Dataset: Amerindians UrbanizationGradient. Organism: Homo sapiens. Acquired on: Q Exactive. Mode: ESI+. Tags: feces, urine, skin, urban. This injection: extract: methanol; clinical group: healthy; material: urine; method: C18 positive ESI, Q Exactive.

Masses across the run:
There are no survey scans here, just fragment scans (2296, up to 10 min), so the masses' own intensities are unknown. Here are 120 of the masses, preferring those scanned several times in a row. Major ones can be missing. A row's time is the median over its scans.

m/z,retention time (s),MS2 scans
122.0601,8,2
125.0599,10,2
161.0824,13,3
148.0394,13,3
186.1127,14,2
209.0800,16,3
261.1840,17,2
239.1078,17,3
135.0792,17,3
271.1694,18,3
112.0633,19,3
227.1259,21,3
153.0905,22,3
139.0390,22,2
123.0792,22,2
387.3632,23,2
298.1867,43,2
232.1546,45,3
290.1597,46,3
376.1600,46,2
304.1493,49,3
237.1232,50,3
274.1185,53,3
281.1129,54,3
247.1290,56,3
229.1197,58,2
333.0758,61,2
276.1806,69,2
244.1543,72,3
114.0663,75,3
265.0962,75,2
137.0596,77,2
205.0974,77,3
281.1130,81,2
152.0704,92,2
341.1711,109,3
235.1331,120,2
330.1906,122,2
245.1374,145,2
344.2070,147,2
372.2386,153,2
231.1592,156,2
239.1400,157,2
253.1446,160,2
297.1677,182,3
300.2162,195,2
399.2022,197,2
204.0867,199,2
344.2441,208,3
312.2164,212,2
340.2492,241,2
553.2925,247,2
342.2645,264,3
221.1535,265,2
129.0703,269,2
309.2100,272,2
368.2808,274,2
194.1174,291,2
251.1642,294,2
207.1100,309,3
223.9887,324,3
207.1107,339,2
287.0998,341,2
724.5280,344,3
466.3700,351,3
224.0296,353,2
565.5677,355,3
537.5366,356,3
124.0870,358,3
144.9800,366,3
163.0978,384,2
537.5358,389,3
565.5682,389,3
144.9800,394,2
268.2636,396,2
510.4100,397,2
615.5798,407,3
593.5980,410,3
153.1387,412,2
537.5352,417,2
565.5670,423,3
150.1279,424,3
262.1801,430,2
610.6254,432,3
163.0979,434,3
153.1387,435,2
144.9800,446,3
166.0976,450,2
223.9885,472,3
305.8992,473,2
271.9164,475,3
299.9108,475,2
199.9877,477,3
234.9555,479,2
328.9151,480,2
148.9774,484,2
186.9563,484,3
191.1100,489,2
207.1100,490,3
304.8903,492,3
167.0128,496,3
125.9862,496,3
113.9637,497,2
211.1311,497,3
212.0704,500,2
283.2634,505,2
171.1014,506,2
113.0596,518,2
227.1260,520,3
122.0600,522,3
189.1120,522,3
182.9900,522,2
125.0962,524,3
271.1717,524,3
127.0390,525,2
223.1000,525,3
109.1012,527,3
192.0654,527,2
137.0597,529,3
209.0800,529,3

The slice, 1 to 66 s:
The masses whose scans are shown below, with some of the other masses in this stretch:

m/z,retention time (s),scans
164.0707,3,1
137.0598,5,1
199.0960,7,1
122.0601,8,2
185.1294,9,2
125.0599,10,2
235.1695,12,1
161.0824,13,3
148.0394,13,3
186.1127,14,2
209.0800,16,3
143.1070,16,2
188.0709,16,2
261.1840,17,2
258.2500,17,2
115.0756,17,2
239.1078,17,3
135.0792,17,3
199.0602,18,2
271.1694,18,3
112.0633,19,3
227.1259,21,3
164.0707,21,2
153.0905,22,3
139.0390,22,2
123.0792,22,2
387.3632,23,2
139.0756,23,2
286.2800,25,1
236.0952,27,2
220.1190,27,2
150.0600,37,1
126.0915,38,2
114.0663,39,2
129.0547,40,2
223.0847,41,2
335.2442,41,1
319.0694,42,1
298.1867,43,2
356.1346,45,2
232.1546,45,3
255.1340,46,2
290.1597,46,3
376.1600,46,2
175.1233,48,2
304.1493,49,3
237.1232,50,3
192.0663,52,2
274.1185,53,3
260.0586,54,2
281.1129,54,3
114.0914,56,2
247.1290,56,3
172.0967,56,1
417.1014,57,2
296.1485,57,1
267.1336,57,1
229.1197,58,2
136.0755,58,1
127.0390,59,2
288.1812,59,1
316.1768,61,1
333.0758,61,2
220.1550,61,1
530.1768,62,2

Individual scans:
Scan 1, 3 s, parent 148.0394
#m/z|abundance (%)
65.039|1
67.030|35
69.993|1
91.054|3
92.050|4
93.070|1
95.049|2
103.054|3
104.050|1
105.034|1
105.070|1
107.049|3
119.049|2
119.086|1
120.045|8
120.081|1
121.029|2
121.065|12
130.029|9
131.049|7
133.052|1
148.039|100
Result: Neutral losses: H2O to 130.029, CO to 120.045. Ion formula C8H6NO2+; adduct and structure open.

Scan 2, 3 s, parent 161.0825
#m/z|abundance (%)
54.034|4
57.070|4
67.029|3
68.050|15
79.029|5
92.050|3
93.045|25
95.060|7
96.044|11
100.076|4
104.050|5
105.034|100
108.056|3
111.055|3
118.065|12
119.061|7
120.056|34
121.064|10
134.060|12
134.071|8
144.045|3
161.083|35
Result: Best ion formula, uncertain: C8H9N4+.

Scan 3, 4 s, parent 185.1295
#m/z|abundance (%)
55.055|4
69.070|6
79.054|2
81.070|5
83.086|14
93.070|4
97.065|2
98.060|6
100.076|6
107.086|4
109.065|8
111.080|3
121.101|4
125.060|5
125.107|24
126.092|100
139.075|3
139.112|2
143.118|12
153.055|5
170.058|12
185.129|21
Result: Neutral losses: C2H2O to 143.118, C2H4O2 to 125.107. Ion C9H17N2O2+, likely [M+H]+ of C9H16N2O2; structure open.
Structure candidates for C9H16N2O2 [M+H]+, most likely first:
- N-[3-(2-oxopyrrolidin-1-yl)propyl]acetamide, CC(=O)NCCCN1CCCC1=O (36%)
- something else (64%)

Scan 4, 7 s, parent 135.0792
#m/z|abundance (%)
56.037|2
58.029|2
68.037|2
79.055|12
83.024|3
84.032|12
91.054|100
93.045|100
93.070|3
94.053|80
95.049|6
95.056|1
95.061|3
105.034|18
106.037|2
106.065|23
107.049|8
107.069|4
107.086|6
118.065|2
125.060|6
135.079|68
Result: Small ions: 107.049 C7H7O+, 106.065 C7H8N+, 93.045 C5H5N2+, 91.054 C7H7+, 79.055 C6H7+.

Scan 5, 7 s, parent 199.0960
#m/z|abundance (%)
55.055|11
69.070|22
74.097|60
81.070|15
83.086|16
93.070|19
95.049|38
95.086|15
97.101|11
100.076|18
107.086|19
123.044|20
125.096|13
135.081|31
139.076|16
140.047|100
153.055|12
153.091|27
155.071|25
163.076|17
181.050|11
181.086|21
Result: Neutral losses: H2O to 181.086, 2 H2O to 163.076, CH2O2 to 153.091, CH2O2 + H2O to 135.081. Ion C10H15O4+, likely [M+H]+ of C10H14O4; structure open.

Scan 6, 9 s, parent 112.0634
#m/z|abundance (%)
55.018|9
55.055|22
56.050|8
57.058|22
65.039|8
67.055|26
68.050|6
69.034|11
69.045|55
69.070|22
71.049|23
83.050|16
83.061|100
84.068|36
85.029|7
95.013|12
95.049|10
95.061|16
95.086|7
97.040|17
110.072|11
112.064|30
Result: Neutral losses: CO to 84.068. Small ions: 83.061 C4H7N2+, 71.049 C4H7O+, 69.045 C3H5N2+, 67.055 C5H7+, 55.055 C4H7+.

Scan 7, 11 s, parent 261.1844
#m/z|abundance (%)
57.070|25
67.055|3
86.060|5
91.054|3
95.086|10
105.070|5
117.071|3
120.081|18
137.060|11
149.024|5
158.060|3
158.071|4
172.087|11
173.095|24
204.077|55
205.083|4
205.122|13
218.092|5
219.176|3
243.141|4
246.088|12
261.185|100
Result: Neutral losses: C4H8 to 205.122. Small ions: 105.070 C8H9+, 95.086 C7H11+, 91.054 C7H7+, 57.070 C4H9+.

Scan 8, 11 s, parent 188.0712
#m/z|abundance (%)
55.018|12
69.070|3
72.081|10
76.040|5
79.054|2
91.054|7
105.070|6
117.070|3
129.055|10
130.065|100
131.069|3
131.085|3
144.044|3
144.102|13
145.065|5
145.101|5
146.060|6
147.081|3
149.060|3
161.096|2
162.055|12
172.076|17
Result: Best ion formula, uncertain: C11H10NO2+.

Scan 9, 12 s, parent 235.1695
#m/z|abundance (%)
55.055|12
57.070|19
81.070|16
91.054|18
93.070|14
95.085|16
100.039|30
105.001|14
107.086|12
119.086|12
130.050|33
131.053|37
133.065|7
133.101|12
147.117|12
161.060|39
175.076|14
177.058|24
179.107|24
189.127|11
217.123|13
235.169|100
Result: Neutral losses: C2H6O to 189.127, C4H8 to 179.107. Ion C15H23O2+, likely [M+H]+ of C15H22O2; structure open.

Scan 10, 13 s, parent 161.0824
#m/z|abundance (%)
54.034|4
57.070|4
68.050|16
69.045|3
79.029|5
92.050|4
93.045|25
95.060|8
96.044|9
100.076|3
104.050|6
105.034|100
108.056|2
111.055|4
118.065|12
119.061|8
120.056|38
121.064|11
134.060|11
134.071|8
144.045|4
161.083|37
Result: Best ion formula, uncertain: C8H9N4+.

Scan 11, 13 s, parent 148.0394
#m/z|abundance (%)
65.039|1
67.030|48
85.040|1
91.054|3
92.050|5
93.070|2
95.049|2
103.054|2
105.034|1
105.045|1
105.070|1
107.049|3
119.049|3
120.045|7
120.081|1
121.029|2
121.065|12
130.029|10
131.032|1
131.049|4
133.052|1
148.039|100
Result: Neutral losses: H2O to 130.029, CO to 120.045. Ion formula C8H6NO2+; adduct and structure open.

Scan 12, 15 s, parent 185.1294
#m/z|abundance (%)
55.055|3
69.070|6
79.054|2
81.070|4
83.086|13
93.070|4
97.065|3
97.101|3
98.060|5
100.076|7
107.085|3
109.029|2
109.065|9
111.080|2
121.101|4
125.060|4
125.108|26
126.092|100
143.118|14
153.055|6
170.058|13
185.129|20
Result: Neutral losses: C2H2O to 143.118, C2H4O2 to 125.108. Ion C9H17N2O2+, likely [M+H]+ of C9H16N2O2; structure open.
Structure candidates for C9H16N2O2 [M+H]+, most likely first:
- N-[3-(2-oxopyrrolidin-1-yl)propyl]acetamide, CC(=O)NCCCN1CCCC1=O (36%)
- something else (64%)

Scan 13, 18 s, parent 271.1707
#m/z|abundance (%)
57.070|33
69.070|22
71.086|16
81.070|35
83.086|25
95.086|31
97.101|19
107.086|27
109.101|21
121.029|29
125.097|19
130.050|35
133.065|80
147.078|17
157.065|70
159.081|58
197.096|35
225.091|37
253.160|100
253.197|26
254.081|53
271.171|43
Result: Neutral losses: H2O to 253.160. [M+H]+ of C18H22O2; a weak lead is Estrone, CC12CCC3c4ccc(O)cc4CCC3C1CCC2=O or something close to it.
Structure candidates for C18H22O2 [M+H]+, most likely first:
- Estrone, CC12CCC3c4ccc(O)cc4CCC3C1CCC2=O (30%)
- something else (70%)

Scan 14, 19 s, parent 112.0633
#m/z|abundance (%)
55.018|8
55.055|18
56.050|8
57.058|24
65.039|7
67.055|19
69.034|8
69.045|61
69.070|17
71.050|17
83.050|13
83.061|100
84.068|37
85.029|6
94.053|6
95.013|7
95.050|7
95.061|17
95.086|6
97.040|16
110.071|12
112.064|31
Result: Neutral losses: CO to 84.068. Small ions: 95.061 C5H7N2+, 83.061 C4H7N2+, 69.045 C3H5N2+, 67.055 C5H7+, 55.055 C4H7+.

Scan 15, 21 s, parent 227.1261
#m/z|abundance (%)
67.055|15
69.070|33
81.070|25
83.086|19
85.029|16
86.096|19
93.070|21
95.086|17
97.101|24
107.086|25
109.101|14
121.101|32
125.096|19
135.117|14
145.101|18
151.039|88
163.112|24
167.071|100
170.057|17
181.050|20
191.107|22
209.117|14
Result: Small ions: 121.101 C9H13+, 107.086 C8H11+, 97.101 C7H13+, 93.070 C7H9+, 69.070 C5H9+.

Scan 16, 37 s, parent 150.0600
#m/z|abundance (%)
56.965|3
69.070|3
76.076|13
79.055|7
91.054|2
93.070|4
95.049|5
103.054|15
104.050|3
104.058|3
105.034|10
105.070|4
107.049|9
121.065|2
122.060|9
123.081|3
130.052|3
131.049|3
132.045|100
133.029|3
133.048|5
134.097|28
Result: Small ions: 76.076 C3H10NO+.

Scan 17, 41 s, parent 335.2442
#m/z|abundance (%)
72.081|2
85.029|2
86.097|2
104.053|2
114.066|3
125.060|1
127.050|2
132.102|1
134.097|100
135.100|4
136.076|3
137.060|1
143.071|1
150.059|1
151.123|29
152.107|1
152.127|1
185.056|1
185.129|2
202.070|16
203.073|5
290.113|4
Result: Small ions: 151.123 C9H15N2+, 134.097 C9H12N+. Ranked ion formulas (unconfirmed): C18H31N4O2+ 0.15.

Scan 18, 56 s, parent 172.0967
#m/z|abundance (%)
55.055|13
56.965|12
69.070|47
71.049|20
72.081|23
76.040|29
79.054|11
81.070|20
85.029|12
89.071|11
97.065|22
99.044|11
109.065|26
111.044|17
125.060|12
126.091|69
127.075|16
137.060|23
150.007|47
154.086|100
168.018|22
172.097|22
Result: Ion formula C8H14NO3+; adduct and structure open.

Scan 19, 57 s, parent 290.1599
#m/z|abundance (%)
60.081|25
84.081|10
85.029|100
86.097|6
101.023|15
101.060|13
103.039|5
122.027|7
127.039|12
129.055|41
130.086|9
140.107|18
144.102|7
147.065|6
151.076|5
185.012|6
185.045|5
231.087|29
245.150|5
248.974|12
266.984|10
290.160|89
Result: [M+H]+ of CAR 6:1;O2, C13H23NO6 (rule-based lipid annotation).

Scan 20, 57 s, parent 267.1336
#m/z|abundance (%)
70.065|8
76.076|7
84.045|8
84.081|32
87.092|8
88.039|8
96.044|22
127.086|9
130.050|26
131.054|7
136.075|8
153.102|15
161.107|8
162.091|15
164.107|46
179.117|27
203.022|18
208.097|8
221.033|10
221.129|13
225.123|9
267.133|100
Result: Best ion formula, uncertain: C13H19N2O4+. Likely class: Carboxylic acids and derivatives.

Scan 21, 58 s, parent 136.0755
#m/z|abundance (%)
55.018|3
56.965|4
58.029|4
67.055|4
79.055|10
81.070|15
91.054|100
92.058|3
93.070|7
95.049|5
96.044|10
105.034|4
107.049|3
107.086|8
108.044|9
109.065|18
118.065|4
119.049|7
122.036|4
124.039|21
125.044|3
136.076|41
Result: Ion formula C8H10NO+; adduct and structure open.

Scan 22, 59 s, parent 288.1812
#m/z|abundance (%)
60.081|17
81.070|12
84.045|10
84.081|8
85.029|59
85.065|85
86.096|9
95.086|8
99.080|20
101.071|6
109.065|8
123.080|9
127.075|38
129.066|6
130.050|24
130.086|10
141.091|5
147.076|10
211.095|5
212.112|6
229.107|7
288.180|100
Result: CAR 7:1;O, C14H25NO5, [M+H]+; acylcarnitine by its class-specific fragments.

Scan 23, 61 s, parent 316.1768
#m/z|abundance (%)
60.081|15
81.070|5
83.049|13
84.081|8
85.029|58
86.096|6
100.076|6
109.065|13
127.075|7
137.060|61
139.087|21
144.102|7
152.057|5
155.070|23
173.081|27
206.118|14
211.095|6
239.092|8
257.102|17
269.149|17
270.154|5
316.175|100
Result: Fragments are those of a acylcarnitine. Mass fits CAR 8:2;O2, C15H25NO6, as [M+H]+. Only the carbons, unsaturation and extra oxygens of the chain are known.

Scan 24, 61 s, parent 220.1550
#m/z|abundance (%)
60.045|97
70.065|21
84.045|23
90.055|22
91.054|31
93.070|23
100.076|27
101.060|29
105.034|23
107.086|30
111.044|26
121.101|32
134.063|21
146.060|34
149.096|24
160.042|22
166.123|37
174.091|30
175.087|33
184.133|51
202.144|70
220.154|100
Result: Ion C10H22NO4+, likely [M+H]+ of C10H21NO4; structure open.

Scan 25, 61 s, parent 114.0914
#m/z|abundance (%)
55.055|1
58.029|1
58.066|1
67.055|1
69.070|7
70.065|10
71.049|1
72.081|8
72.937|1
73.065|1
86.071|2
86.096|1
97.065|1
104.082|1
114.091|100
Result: Ion formula C6H12NO+; adduct and structure open.

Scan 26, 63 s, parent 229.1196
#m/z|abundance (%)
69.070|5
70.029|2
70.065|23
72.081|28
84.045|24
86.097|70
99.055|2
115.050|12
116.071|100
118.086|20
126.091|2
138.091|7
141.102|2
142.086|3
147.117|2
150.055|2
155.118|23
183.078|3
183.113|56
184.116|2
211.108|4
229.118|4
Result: Ion C10H17N2O4+, likely [M+H]+ of C10H16N2O4; structure open. Likely class: Carboxylic acids and derivatives.
Structure candidates for C10H16N2O4 [M+H]+, most likely first:
- Pyroglutamylvaline, CC(C)C(NC(=O)C1CCC(=O)N1)C(=O)O (24%)
- Hydroxyprolyl-Proline, O=C(O)C1CCCN1C(=O)C1CC(O)CN1 (3%)
- CC(C)C(N)C(=O)N1C(=O)CCC1C(=O)O (3%)
- something else (70%)

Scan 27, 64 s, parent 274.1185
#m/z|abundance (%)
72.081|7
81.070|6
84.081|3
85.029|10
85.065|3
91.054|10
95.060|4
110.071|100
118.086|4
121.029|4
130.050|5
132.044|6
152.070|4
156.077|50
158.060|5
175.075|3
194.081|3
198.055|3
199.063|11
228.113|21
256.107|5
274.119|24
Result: C14H15N3O3, [M+H]+: C(c1cnc[nH]1)C(NC(=O)Cc1ccccc1)C(=O)O or an isomer (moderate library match).

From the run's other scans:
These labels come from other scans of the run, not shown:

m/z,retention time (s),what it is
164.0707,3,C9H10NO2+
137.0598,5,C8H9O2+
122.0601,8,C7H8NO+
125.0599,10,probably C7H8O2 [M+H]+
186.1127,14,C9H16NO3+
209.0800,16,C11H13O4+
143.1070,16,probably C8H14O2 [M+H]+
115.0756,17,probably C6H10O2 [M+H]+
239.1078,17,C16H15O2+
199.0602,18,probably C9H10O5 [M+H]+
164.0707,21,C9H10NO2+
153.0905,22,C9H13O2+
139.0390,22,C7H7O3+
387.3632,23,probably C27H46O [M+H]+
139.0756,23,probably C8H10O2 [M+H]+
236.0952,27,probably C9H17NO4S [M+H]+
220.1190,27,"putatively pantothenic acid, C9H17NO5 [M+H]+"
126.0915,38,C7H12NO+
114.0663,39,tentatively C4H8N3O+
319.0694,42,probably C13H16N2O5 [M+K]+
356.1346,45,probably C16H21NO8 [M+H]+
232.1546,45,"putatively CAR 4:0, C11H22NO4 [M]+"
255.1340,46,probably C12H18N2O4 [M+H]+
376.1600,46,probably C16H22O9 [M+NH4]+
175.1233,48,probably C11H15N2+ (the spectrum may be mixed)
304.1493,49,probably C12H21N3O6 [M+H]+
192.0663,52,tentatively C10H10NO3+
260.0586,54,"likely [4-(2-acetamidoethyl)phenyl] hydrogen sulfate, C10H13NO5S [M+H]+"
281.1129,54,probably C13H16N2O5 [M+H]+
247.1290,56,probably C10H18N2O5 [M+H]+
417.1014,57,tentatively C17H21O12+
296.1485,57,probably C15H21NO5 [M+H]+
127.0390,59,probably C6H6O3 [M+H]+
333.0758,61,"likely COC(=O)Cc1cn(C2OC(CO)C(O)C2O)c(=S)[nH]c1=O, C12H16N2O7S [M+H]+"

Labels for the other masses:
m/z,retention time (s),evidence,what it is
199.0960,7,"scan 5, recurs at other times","probably C10H14O4 [M+H]+ (perhaps background, or a peak's tail)"
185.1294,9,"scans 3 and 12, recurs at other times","probably C9H16N2O2 [M+H]+ (perhaps background, or a peak's tail)"
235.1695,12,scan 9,probably C15H22O2 [M+H]+
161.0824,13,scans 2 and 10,tentatively C8H9N4+
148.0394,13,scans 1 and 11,probably C8H6NO2+
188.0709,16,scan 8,tentatively C11H10NO2+
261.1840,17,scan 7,unknown
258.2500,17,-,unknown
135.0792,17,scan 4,unknown
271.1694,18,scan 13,"tentatively Estrone or an isomer, C18H22O2 [M+H]+"
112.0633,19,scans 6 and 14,unknown
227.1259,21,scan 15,unknown
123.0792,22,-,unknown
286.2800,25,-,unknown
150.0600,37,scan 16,unknown
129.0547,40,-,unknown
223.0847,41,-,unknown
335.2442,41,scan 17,unknown
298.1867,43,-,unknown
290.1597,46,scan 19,"CAR 6:1;O2, C13H23NO6 [M+H]+"
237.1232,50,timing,probably [M+H-H2O]+ of the molecule that gives 255.1340 (C12H18N2O4)
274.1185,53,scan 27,"tentatively O=C(Cc1ccccc1)NC(Cc1cnc[nH]1)C(=O)O or an isomer, C14H15N3O3 [M+H]+"
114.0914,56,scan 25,C6H12NO+
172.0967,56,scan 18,C8H14NO3+
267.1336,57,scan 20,tentatively C13H19N2O4+
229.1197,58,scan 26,probably C10H16N2O4 [M+H]+
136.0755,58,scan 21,C8H10NO+
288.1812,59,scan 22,"CAR 7:1;O, C14H25NO5 [M+H]+"
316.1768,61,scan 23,"CAR 8:2;O2, C15H25NO6 [M+H]+"
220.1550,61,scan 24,probably C10H21NO4 [M+H]+
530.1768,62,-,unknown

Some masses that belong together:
- At 46 s, 2 masses probably come from one molecule, C12H18N2O4: 255.1340 [M+H]+ and 237.1232 [M+H-H2O]+.